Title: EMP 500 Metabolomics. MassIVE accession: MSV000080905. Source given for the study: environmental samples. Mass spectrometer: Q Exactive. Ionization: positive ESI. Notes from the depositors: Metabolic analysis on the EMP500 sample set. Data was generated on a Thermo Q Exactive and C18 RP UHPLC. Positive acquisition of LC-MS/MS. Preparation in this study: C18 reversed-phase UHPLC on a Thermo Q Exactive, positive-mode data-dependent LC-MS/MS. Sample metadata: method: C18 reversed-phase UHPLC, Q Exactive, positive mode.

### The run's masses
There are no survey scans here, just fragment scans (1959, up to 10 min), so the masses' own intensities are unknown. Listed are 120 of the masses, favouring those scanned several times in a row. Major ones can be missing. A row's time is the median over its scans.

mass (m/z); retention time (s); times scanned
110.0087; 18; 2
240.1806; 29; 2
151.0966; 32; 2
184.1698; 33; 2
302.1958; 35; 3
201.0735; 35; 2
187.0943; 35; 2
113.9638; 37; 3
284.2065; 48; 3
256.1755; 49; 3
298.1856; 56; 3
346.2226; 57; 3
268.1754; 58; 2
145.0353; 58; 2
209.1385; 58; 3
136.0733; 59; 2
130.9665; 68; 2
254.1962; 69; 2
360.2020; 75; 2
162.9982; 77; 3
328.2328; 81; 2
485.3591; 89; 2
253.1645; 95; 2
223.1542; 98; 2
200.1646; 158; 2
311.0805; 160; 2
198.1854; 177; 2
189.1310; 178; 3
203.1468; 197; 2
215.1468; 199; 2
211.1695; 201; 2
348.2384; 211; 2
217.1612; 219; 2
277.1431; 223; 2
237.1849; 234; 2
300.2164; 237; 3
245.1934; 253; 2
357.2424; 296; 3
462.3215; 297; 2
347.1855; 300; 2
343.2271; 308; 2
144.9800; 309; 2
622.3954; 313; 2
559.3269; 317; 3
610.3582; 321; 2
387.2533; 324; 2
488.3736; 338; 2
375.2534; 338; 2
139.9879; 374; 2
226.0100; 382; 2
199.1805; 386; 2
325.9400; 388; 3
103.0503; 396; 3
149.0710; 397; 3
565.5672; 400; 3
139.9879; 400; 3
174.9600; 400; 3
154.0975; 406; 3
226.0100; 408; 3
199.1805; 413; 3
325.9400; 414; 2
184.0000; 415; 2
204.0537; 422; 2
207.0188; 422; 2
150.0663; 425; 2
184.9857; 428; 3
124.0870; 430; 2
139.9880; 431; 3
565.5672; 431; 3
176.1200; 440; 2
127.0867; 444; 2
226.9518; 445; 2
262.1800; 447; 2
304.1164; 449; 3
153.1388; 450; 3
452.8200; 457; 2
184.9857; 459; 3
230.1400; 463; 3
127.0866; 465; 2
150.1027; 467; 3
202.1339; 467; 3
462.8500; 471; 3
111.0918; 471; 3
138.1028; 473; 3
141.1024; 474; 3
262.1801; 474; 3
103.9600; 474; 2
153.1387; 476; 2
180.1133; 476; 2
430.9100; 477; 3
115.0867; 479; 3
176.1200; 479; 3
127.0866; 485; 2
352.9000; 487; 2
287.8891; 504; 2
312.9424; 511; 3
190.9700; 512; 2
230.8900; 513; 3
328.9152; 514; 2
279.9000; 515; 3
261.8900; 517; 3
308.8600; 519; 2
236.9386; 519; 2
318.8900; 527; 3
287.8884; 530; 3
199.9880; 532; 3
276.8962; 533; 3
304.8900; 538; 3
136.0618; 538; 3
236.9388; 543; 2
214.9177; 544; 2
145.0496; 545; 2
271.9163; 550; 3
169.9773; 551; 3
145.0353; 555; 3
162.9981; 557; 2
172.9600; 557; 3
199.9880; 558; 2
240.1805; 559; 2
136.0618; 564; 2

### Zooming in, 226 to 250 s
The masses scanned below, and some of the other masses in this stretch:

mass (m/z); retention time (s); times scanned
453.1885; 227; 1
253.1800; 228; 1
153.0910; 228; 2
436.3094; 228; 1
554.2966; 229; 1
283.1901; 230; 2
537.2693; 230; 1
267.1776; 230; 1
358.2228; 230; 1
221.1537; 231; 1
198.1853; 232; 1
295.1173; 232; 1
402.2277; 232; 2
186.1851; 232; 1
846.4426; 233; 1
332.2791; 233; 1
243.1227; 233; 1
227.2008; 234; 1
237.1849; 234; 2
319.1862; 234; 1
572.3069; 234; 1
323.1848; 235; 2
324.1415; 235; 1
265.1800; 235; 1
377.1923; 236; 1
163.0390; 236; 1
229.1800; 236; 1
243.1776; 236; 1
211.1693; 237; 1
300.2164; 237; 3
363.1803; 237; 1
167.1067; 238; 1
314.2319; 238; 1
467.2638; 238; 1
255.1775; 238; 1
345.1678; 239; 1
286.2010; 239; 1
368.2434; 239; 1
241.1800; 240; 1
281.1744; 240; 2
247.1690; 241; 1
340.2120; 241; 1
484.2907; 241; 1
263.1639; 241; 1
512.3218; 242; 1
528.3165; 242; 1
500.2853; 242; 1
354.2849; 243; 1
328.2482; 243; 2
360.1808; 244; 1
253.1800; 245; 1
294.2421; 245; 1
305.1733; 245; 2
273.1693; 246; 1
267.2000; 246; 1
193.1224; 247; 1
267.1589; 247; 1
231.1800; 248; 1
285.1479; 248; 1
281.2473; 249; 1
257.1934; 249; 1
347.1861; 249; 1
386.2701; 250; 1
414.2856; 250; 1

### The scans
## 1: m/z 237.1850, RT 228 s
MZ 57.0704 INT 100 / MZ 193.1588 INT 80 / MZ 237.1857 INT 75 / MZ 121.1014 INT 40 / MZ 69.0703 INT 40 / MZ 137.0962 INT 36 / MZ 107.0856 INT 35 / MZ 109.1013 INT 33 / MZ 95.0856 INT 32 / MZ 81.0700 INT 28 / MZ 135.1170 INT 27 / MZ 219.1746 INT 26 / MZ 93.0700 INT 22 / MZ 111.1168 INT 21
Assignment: Ion C15H25O2+, likely [M+H]+ of C15H24O2; structure open. (p = 0.83).
Assigned peaks: 57.0704 = C4H9+; 69.0703 = C5H9+; 81.0700 = C6H9+; 93.0700 = C7H9+; 95.0856 = C7H11+; 107.0856 = C8H11+; 109.1013 = C8H13+; 111.1168 = C8H15+; 121.1014 = C9H13+; 135.1170 = C10H15+; 137.0962 = C9H13O+; 193.1588 = C13H21O+; 219.1746 = C15H23O+; 237.1857 = C15H25O2+ precursor

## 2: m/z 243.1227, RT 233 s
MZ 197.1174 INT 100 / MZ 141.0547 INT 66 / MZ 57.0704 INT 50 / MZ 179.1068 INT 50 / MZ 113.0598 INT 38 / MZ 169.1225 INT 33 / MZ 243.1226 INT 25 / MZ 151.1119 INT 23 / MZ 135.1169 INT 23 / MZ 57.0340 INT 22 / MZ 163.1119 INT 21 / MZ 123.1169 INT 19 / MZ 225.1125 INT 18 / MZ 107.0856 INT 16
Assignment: Composition C12H19O5+; not identified further. (p = 1.00).
Assigned peaks: 57.0340 = C3H5O+; 57.0704 = C4H9+; 107.0856 = C8H11+; 113.0598 = C6H9O2+; 123.1169 = C9H15+; 135.1169 = C10H15+; 141.0547 = C7H9O3+; 151.1119 = C10H15O+; 163.1119 = C11H15O+; 169.1225 = C10H17O2+; 179.1068 = C11H15O2+; 197.1174 = C11H17O3+; 225.1125 = C12H17O4+; 243.1226 = C12H19O5+ precursor

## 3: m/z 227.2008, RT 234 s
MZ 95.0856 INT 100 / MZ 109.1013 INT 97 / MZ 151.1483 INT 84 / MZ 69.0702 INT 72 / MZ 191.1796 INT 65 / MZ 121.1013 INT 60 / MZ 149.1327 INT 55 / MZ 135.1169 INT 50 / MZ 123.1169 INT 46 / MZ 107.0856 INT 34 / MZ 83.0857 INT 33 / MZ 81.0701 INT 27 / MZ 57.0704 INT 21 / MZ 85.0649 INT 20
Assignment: Ion C14H27O2+, likely [M+H]+ of C14H26O2; structure open. (p = 0.95).
Assigned peaks: 57.0704 = C4H9+; 69.0702 = C5H9+; 81.0701 = C6H9+; 83.0857 = C6H11+; 85.0649 = C5H9O+; 95.0856 = C7H11+; 107.0856 = C8H11+; 109.1013 = C8H13+; 121.1013 = C9H13+; 123.1169 = C9H15+; 149.1327 = C11H17+; 151.1483 = C11H19+; 191.1796 = C14H23+

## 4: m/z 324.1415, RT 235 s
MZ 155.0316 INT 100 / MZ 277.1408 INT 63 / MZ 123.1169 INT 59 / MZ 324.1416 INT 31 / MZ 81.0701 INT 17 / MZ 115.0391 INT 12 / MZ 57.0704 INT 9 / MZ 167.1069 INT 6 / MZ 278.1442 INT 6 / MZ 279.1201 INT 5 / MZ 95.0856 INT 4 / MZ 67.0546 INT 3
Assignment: Ion C14H23NNaO6+, likely [M+Na]+ of C14H23NO6; structure open. (p = 0.97). Likely class: Fatty Acyls.
Assigned peaks: 57.0704 = C4H9+; 81.0701 = C6H9+; 115.0391 = C5H7O3+; 123.1169 = C9H15+; 155.0316 = C5H8NaO4+; 167.1069 = C10H15O2+; 279.1201 = C13H20NaO5+; 324.1416 = C14H23NNaO6+ precursor

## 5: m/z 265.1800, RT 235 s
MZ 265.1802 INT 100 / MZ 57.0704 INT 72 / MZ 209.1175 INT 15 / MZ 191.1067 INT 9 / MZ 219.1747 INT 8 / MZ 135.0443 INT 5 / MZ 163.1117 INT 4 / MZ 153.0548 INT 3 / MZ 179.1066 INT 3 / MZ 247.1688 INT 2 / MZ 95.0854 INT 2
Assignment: Composition C16H25O3+; not identified further. (p = 1.00).
Assigned peaks: 57.0704 = C4H9+; 135.0443 = C8H7O2+; 153.0548 = C8H9O3+; 163.1117 = C11H15O+; 191.1067 = C12H15O2+; 209.1175 = C12H17O3+; 219.1747 = C15H23O+; 265.1802 = C16H25O3+ precursor

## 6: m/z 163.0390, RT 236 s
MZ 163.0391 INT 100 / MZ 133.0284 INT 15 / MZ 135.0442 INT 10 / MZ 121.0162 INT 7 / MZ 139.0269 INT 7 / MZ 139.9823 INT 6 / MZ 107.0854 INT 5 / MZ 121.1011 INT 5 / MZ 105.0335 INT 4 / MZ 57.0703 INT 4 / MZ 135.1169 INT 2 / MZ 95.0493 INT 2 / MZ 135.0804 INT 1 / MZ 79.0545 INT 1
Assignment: Ion C9H7O3+, likely [M+H]+ of C9H6O3; structure open.

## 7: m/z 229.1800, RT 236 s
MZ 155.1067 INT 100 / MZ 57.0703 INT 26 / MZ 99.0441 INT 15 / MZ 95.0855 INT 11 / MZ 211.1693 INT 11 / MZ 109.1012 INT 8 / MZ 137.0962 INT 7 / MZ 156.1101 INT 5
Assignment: Ion C13H25O3+, likely [M+H]+ of C13H24O3; structure open. (p = 0.97).
Assigned peaks: 57.0703 = C4H9+; 95.0855 = C7H11+; 99.0441 = C5H7O2+; 109.1012 = C8H13+; 155.1067 = C9H15O2+; 211.1693 = C13H23O2+

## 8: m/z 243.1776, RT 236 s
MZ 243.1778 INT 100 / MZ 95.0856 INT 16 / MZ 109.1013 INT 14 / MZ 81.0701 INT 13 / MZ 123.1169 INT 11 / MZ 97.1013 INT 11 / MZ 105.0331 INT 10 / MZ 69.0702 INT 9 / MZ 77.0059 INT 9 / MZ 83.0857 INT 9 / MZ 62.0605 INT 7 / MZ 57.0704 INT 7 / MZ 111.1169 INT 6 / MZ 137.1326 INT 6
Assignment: Ion C14H27OS+, likely [M+H]+ of C14H26OS; structure open. This scan alone may not settle the call. (p = 0.71).
Assigned peaks: 57.0704 = C4H9+; 69.0702 = C5H9+; 77.0059 = C2H5OS+; 81.0701 = C6H9+; 83.0857 = C6H11+; 95.0856 = C7H11+; 97.1013 = C7H13+; 109.1013 = C8H13+; 111.1169 = C8H15+; 123.1169 = C9H15+; 137.1326 = C10H17+; 243.1778 = C14H27OS+ precursor

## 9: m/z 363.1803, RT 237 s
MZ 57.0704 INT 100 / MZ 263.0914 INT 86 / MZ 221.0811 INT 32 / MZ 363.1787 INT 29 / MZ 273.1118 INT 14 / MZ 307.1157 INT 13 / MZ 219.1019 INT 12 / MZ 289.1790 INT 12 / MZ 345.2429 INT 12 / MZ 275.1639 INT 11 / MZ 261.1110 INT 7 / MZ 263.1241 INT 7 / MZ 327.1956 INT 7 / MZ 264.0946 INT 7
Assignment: Ion C20H27O6+, likely [M+H]+ of C20H26O6; structure open. (p = 0.85).
Assigned peaks: 57.0704 = C4H9+; 219.1019 = C13H15O3+; 221.0811 = C12H13O4+; 263.0914 = C14H15O5+; 273.1118 = C16H17O4+; 275.1639 = C17H23O3+; 289.1790 = C18H25O3+; 363.1787 = C20H27O6+ precursor

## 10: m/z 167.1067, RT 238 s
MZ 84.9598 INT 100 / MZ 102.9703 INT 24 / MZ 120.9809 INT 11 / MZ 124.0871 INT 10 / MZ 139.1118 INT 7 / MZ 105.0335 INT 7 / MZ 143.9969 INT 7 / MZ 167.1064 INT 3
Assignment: Tentative composition C10H15O2+. Some main peaks are unassigned, so the spectrum may be mixed.

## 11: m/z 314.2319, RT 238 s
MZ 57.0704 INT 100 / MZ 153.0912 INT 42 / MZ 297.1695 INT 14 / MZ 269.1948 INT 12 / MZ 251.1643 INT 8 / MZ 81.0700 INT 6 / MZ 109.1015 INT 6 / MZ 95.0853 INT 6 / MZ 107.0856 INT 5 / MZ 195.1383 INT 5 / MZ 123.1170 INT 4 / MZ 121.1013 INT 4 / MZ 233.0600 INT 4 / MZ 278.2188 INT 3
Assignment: Ion C17H32NO4+, likely [M+NH4]+ of C17H28O4; structure open. (p = 0.83).
Assigned peaks: 57.0704 = C4H9+; 81.0700 = C6H9+; 95.0853 = C7H11+; 107.0856 = C8H11+; 109.1015 = C8H13+; 153.0912 = C9H13O2+; 195.1383 = C12H19O2+; 251.1643 = C15H23O3+

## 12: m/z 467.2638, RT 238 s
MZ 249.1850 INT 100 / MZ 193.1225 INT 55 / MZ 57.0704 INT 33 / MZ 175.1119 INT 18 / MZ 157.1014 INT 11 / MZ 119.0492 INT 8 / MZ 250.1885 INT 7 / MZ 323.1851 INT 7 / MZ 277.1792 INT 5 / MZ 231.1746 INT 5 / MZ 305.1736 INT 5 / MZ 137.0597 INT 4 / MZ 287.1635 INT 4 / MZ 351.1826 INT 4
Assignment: Tentative composition C25H39O8+. (p = 0.56).
Assigned peaks: 57.0704 = C4H9+; 119.0492 = C8H7O+; 137.0597 = C8H9O2+; 157.1014 = C12H13+; 175.1119 = C12H15O+; 193.1225 = C12H17O2+; 231.1746 = C16H23O+; 249.1850 = C16H25O2+; 277.1792 = C17H25O3+; 305.1736 = C18H25O4+; 323.1851 = C18H27O5+

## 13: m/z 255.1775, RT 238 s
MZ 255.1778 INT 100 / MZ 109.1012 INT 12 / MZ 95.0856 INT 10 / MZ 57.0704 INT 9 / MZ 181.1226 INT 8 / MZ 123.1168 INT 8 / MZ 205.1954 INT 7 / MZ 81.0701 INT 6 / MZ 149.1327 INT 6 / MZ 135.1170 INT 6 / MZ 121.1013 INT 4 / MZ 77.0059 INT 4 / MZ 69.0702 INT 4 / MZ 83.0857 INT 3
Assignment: Tentative composition C15H27OS+. (p = 0.76).
Assigned peaks: 57.0704 = C4H9+; 69.0702 = C5H9+; 77.0059 = C2H5OS+; 81.0701 = C6H9+; 83.0857 = C6H11+; 95.0856 = C7H11+; 109.1012 = C8H13+; 121.1013 = C9H13+; 123.1168 = C9H15+; 135.1170 = C10H15+; 149.1327 = C11H17+; 205.1954 = C15H25+; 255.1778 = C15H27OS+ precursor

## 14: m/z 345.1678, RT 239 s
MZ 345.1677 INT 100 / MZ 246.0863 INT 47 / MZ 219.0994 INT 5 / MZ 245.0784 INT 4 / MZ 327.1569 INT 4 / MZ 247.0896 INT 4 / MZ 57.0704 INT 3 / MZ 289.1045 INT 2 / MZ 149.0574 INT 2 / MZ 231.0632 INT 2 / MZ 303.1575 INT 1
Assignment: Ion C18H26NaO5+, likely [M+Na]+ of C18H26O5; structure open. This scan alone may not settle the call. (p = 0.85).
Assigned peaks: 57.0704 = C4H9+; 149.0574 = C7H10NaO2+; 219.0994 = C11H16NaO3+; 245.0784 = C12H14NaO4+; 246.0863 = C12H15NaO4+•; 289.1045 = C14H18NaO5+; 327.1569 = C18H24NaO4+; 345.1677 = C18H26NaO5+ precursor

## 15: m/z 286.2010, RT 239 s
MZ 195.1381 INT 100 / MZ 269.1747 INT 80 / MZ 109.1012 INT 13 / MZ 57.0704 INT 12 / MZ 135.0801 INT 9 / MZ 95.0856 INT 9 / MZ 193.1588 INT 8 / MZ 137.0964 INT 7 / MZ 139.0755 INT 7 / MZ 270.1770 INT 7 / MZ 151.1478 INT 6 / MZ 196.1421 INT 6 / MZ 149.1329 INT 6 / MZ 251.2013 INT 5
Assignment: Composition C15H28NO4+; not identified further. (p = 1.00).
Assigned peaks: 57.0704 = C4H9+; 95.0856 = C7H11+; 109.1012 = C8H13+; 135.0801 = C9H11O+; 137.0964 = C9H13O+; 139.0755 = C8H11O2+; 149.1329 = C11H17+; 151.1478 = C11H19+; 193.1588 = C13H21O+; 195.1381 = C12H19O2+; 269.1747 = C15H25O4+

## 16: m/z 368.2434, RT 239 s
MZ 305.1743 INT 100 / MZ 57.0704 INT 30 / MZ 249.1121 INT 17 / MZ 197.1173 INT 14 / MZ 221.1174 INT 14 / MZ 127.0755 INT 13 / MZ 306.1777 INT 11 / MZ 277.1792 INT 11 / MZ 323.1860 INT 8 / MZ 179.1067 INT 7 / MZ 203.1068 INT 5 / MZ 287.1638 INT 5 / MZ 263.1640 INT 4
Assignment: Ion C20H34NO5+, likely [M+NH4]+ of C20H30O5; structure open. (p = 0.94).
Assigned peaks: 57.0704 = C4H9+; 127.0755 = C7H11O2+; 179.1067 = C11H15O2+; 197.1173 = C11H17O3+; 221.1174 = C13H17O3+; 277.1792 = C17H25O3+; 287.1638 = C18H23O3+; 305.1743 = C18H25O4+; 323.1860 = C18H27O5+

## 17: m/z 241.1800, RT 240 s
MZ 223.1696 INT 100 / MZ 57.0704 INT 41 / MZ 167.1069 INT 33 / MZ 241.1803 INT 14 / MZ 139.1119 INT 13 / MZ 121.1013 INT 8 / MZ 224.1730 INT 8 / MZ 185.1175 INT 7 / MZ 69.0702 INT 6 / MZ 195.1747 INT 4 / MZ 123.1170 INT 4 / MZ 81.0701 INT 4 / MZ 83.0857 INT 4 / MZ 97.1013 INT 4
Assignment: Ion C14H25O3+, likely [M+H]+ of C14H24O3; structure open. (p = 0.97).
Assigned peaks: 57.0704 = C4H9+; 69.0702 = C5H9+; 81.0701 = C6H9+; 83.0857 = C6H11+; 121.1013 = C9H13+; 123.1170 = C9H15+; 139.1119 = C9H15O+; 167.1069 = C10H15O2+; 185.1175 = C10H17O3+; 195.1747 = C13H23O+; 223.1696 = C14H23O2+; 241.1803 = C14H25O3+ precursor

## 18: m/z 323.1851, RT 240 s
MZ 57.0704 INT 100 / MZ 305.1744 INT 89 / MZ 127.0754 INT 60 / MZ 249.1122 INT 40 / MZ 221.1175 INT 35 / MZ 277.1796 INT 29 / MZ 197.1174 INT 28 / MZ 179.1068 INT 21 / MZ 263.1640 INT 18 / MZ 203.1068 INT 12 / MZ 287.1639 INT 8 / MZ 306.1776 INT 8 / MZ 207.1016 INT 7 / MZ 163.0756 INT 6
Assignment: Appears at about the same time as scan 14, and together they fit one molecule, C18H26O5, as [M+Na]+ there and [M+H]+ here. So this ion is probably C18H27O5+.
Assigned peaks: 57.0704 = C4H9+; 127.0754 = C7H11O2+; 163.0756 = C10H11O2+; 179.1068 = C11H15O2+; 197.1174 = C11H17O3+; 203.1068 = C13H15O2+; 207.1016 = C12H15O3+; 221.1175 = C13H17O3+; 249.1122 = C14H17O4+; 263.1640 = C16H23O3+; 277.1796 = C17H25O3+; 287.1639 = C18H23O3+; 305.1744 = C18H25O4+

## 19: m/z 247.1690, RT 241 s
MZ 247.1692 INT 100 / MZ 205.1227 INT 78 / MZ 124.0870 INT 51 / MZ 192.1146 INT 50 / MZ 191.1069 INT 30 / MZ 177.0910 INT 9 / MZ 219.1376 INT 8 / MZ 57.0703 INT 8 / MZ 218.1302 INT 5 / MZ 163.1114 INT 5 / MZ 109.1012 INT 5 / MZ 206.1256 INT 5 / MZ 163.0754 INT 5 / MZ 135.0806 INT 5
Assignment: Composition C16H23O2+; not identified further. (p = 0.99).
Assigned peaks: 57.0703 = C4H9+; 109.1012 = C8H13+; 135.0806 = C9H11O+; 163.0754 = C10H11O2+; 163.1114 = C11H15O+; 177.0910 = C11H13O2+; 191.1069 = C12H15O2+; 192.1146 = C12H16O2+•; 205.1227 = C13H17O2+; 219.1376 = C14H19O2+; 247.1692 = C16H23O2+ precursor

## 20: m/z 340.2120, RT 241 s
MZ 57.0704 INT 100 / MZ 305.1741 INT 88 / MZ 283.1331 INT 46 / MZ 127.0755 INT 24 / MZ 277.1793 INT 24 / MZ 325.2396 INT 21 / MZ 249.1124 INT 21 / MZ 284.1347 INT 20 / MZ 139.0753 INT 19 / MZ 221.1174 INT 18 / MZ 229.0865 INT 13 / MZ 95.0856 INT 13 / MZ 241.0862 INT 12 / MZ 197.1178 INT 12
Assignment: Appears at about the same time as scan 14, and together they fit one molecule, C18H26O5, as [M+Na]+ there and [M+NH4]+ here. The ion is then C18H30NO5+.
Assigned peaks: 57.0704 = C4H9+; 95.0856 = C7H11+; 127.0755 = C7H11O2+; 139.0753 = C8H11O2+; 197.1178 = C11H17O3+; 221.1174 = C13H17O3+; 277.1793 = C17H25O3+; 305.1741 = C18H25O4+

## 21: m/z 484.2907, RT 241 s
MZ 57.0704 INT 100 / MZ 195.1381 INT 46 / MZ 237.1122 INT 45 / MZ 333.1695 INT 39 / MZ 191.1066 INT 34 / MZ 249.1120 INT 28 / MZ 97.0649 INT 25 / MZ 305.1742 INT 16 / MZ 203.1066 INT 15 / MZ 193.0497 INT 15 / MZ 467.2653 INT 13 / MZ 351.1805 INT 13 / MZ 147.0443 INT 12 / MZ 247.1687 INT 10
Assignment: Ion C25H42NO8+, likely [M+NH4]+ of C25H38O8; structure open. (p = 0.98).
Assigned peaks: 57.0704 = C4H9+; 97.0649 = C6H9O+; 147.0443 = C9H7O2+; 191.1066 = C12H15O2+; 193.0497 = C10H9O4+; 195.1381 = C12H19O2+; 203.1066 = C13H15O2+; 237.1122 = C13H17O4+; 247.1687 = C16H23O2+; 249.1120 = C14H17O4+; 305.1742 = C18H25O4+; 351.1805 = C19H27O6+; 467.2653 = C25H39O8+

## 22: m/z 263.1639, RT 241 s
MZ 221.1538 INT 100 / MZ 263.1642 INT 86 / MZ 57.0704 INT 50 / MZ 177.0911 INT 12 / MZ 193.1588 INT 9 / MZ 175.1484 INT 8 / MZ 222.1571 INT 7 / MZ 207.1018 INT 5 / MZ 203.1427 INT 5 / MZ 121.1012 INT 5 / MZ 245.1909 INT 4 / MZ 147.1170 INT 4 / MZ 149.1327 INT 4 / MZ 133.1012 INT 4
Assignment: Composition C16H23O3+; not identified further. (p = 0.99).
Assigned peaks: 57.0704 = C4H9+; 121.1012 = C9H13+; 175.1484 = C13H19+; 177.0911 = C11H13O2+; 193.1588 = C13H21O+; 203.1427 = C14H19O+; 207.1018 = C12H15O3+; 221.1538 = C14H21O2+; 263.1642 = C16H23O3+ precursor

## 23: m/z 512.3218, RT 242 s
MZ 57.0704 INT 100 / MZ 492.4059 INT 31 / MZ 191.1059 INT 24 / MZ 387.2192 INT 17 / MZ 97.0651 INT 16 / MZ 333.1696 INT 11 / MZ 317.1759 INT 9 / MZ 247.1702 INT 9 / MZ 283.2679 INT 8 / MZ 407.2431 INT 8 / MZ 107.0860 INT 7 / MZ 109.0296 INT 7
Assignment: Ion C27H46NO8+, likely [M+NH4]+ of C27H42O8; structure open. This scan alone may not settle the call. (p = 0.72).
Assigned peaks: 57.0704 = C4H9+; 97.0651 = C6H9O+; 107.0860 = C8H11+; 191.1059 = C12H15O2+; 247.1702 = C16H23O2+; 407.2431 = C23H35O6+

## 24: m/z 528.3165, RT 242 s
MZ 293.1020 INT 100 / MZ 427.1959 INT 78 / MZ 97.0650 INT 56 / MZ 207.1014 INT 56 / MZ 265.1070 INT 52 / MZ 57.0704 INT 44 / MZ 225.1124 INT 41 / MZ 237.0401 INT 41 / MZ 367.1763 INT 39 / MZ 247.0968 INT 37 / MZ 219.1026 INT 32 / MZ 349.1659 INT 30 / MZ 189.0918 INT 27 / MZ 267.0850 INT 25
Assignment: Ion C27H46NO9+, likely [M+NH4]+ of C27H42O9; structure open. (p = 0.82).
Assigned peaks: 57.0704 = C4H9+; 97.0650 = C6H9O+; 189.0918 = C12H13O2+; 207.1014 = C12H15O3+; 219.1026 = C13H15O3+; 225.1124 = C12H17O4+; 237.0401 = C11H9O6+; 247.0968 = C14H15O4+; 265.1070 = C14H17O5+; 367.1763 = C19H27O7+; 427.1959 = C21H31O9+

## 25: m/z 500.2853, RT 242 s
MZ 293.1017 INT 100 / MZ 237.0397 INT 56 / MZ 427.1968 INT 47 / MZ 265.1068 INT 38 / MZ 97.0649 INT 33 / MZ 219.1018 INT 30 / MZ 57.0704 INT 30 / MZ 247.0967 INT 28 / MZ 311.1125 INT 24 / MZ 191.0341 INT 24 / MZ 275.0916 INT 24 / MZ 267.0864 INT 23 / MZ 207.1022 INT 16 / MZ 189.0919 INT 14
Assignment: Tentative composition C25H42NO9+. This ion alone may not settle the call. (p = 0.63).
Assigned peaks: 57.0704 = C4H9+; 97.0649 = C6H9O+; 189.0919 = C12H13O2+; 191.0341 = C10H7O4+; 207.1022 = C12H15O3+; 219.1018 = C13H15O3+; 237.0397 = C11H9O6+; 247.0967 = C14H15O4+; 265.1068 = C14H17O5+; 267.0864 = C13H15O6+; 275.0916 = C15H15O5+; 311.1125 = C15H19O7+; 427.1968 = C21H31O9+

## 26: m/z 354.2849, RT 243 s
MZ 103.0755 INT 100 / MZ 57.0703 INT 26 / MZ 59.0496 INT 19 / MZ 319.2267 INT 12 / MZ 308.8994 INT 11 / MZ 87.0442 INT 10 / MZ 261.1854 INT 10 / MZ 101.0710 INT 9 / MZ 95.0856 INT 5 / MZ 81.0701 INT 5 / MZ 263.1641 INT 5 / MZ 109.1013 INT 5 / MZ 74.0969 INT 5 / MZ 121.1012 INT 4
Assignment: Ion C17H40NO6+, likely [M+NH4]+ of C17H36O6; structure open. (p = 0.89). Likely class: Organooxygen compounds.
Assigned peaks: 57.0703 = C4H9+; 59.0496 = C3H7O+; 81.0701 = C6H9+; 87.0442 = C4H7O2+; 95.0856 = C7H11+; 103.0755 = C5H11O2+; 109.1013 = C8H13+; 121.1012 = C9H13+
Ranked candidates for C17H36O6 [M+NH4]+: 42% CCCCOCCOCCOCOCCOCCOCCCC; 58% something else

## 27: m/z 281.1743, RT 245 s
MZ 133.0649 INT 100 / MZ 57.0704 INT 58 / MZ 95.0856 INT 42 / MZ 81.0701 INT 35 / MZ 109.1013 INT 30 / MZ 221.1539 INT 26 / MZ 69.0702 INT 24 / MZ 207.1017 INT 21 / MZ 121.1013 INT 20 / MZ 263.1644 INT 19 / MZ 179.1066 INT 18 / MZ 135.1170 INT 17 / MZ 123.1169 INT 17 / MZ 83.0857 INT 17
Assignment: Ion C14H26NaO4+, likely [M+Na]+ of C14H26O4; structure open. (p = 0.71).
Assigned peaks: 57.0704 = C4H9+; 69.0702 = C5H9+; 81.0701 = C6H9+; 83.0857 = C6H11+; 95.0856 = C7H11+; 109.1013 = C8H13+; 121.1013 = C9H13+; 123.1169 = C9H15+; 133.0649 = C9H9O+; 135.1170 = C10H15+; 179.1066 = C11H15O2+; 221.1539 = C14H21O2+
Ranked candidates for C14H26O4 [M+Na]+: 12% Tetradecanedioic acid, O=C(O)CCCCCCCCCCCCC(=O)O; 88% something else

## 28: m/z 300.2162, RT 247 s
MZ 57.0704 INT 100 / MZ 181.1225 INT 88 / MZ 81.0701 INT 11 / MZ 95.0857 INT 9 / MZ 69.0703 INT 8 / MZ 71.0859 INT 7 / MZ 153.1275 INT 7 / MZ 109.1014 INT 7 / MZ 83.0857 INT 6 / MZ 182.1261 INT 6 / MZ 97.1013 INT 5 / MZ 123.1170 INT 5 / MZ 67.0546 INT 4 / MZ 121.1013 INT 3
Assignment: Ion C16H30NO4+, likely [M+NH4]+ of C16H26O4; structure open. (p = 0.94).
Assigned peaks: 57.0704 = C4H9+; 67.0546 = C5H7+; 69.0703 = C5H9+; 71.0859 = C5H11+; 81.0701 = C6H9+; 83.0857 = C6H11+; 95.0857 = C7H11+; 97.1013 = C7H13+; 109.1014 = C8H13+; 123.1170 = C9H15+; 153.1275 = C10H17O+; 181.1225 = C11H17O2+

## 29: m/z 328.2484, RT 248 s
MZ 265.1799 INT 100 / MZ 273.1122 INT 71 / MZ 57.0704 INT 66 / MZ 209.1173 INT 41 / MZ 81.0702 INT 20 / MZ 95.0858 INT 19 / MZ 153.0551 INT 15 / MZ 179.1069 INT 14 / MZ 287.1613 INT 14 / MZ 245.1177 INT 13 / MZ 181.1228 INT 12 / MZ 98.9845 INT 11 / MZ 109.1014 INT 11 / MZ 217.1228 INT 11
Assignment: Ion C18H34NO4+, likely [M+NH4]+ of C18H30O4; structure open. (p = 0.92).
Assigned peaks: 57.0704 = C4H9+; 81.0702 = C6H9+; 95.0858 = C7H11+; 109.1014 = C8H13+; 153.0551 = C8H9O3+; 179.1069 = C11H15O2+; 181.1228 = C11H17O2+; 265.1799 = C16H25O3+

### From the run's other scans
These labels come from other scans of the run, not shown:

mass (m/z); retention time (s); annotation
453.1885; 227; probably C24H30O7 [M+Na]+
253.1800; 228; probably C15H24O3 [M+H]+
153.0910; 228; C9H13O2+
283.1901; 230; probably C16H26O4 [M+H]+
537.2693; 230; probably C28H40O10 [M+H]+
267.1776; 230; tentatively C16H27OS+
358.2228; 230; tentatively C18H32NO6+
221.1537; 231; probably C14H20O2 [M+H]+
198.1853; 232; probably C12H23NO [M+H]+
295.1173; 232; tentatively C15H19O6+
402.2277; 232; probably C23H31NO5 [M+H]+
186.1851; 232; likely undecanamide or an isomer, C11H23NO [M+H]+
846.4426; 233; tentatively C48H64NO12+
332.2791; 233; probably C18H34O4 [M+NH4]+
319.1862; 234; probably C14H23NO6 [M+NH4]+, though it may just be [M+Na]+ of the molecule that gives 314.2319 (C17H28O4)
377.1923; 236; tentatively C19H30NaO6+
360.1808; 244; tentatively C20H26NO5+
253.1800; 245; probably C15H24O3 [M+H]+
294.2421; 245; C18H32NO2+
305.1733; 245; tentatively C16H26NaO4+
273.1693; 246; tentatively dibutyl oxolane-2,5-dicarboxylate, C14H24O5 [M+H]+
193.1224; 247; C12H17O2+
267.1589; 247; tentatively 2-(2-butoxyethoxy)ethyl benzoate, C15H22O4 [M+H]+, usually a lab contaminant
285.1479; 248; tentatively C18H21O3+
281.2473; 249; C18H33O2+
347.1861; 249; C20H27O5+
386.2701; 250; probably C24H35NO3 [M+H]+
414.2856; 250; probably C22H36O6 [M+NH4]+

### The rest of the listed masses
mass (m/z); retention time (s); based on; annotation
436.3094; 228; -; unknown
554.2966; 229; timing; probably [M+NH4]+ of the molecule that gives 537.2693 (C28H40O10)
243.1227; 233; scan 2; C12H19O5+
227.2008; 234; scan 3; probably C14H26O2 [M+H]+
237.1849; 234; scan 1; probably C15H24O2 [M+H]+
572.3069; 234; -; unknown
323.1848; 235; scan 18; probably C18H26O5 [M+H]+
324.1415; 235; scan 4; probably C14H23NO6 [M+Na]+
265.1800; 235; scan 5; C16H25O3+
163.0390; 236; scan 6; probably C9H6O3 [M+H]+
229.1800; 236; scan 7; probably C13H24O3 [M+H]+
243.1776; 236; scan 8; probably C14H26OS [M+H]+
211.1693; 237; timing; probably [M+H-H2O]+ of the molecule that gives 229.1800 (C13H24O3)
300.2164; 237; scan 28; probably C16H26O4 [M+NH4]+
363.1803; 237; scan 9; probably C20H26O6 [M+H]+
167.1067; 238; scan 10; tentatively C10H15O2+ (the spectrum may be mixed)
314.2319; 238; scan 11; probably C17H28O4 [M+NH4]+
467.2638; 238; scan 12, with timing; probably [M+H]+ of the molecule that gives 484.2907 (C25H38O8)
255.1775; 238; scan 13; tentatively C15H27OS+
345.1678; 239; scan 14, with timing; probably [M+Na]+ of the molecule that gives 323.1848 (C18H26O5)
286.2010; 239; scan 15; C15H28NO4+
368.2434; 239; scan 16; probably C20H30O5 [M+NH4]+
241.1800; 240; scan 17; probably C14H24O3 [M+H]+
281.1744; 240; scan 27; probably C14H26O4 [M+Na]+
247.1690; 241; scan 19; C16H23O2+
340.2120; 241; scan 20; probably C18H26O5 [M+NH4]+
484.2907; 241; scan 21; probably C25H38O8 [M+NH4]+
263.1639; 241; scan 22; C16H23O3+
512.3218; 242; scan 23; probably C27H42O8 [M+NH4]+
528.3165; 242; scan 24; probably C27H42O9 [M+NH4]+
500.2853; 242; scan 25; tentatively C25H42NO9+
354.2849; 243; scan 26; probably C17H36O6 [M+NH4]+
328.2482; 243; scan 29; probably C18H30O4 [M+NH4]+
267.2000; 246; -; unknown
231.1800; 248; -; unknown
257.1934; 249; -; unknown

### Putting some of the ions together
- At 230 s, 2 masses probably come from one molecule, C28H40O10: 537.2693 [M+H]+ and 554.2966 [M+NH4]+.
- At 235 s, 2 masses probably come from one molecule, C18H26O5: 323.1848 [M+H]+ and 345.1678 [M+Na]+.
- At 236 s, 2 masses probably come from one molecule, C13H24O3: 229.1800 [M+H]+ and 211.1693 [M+H-H2O]+.
- At 241 s, 2 masses probably come from one molecule, C25H38O8: 484.2907 [M+NH4]+ and 467.2638 [M+H]+.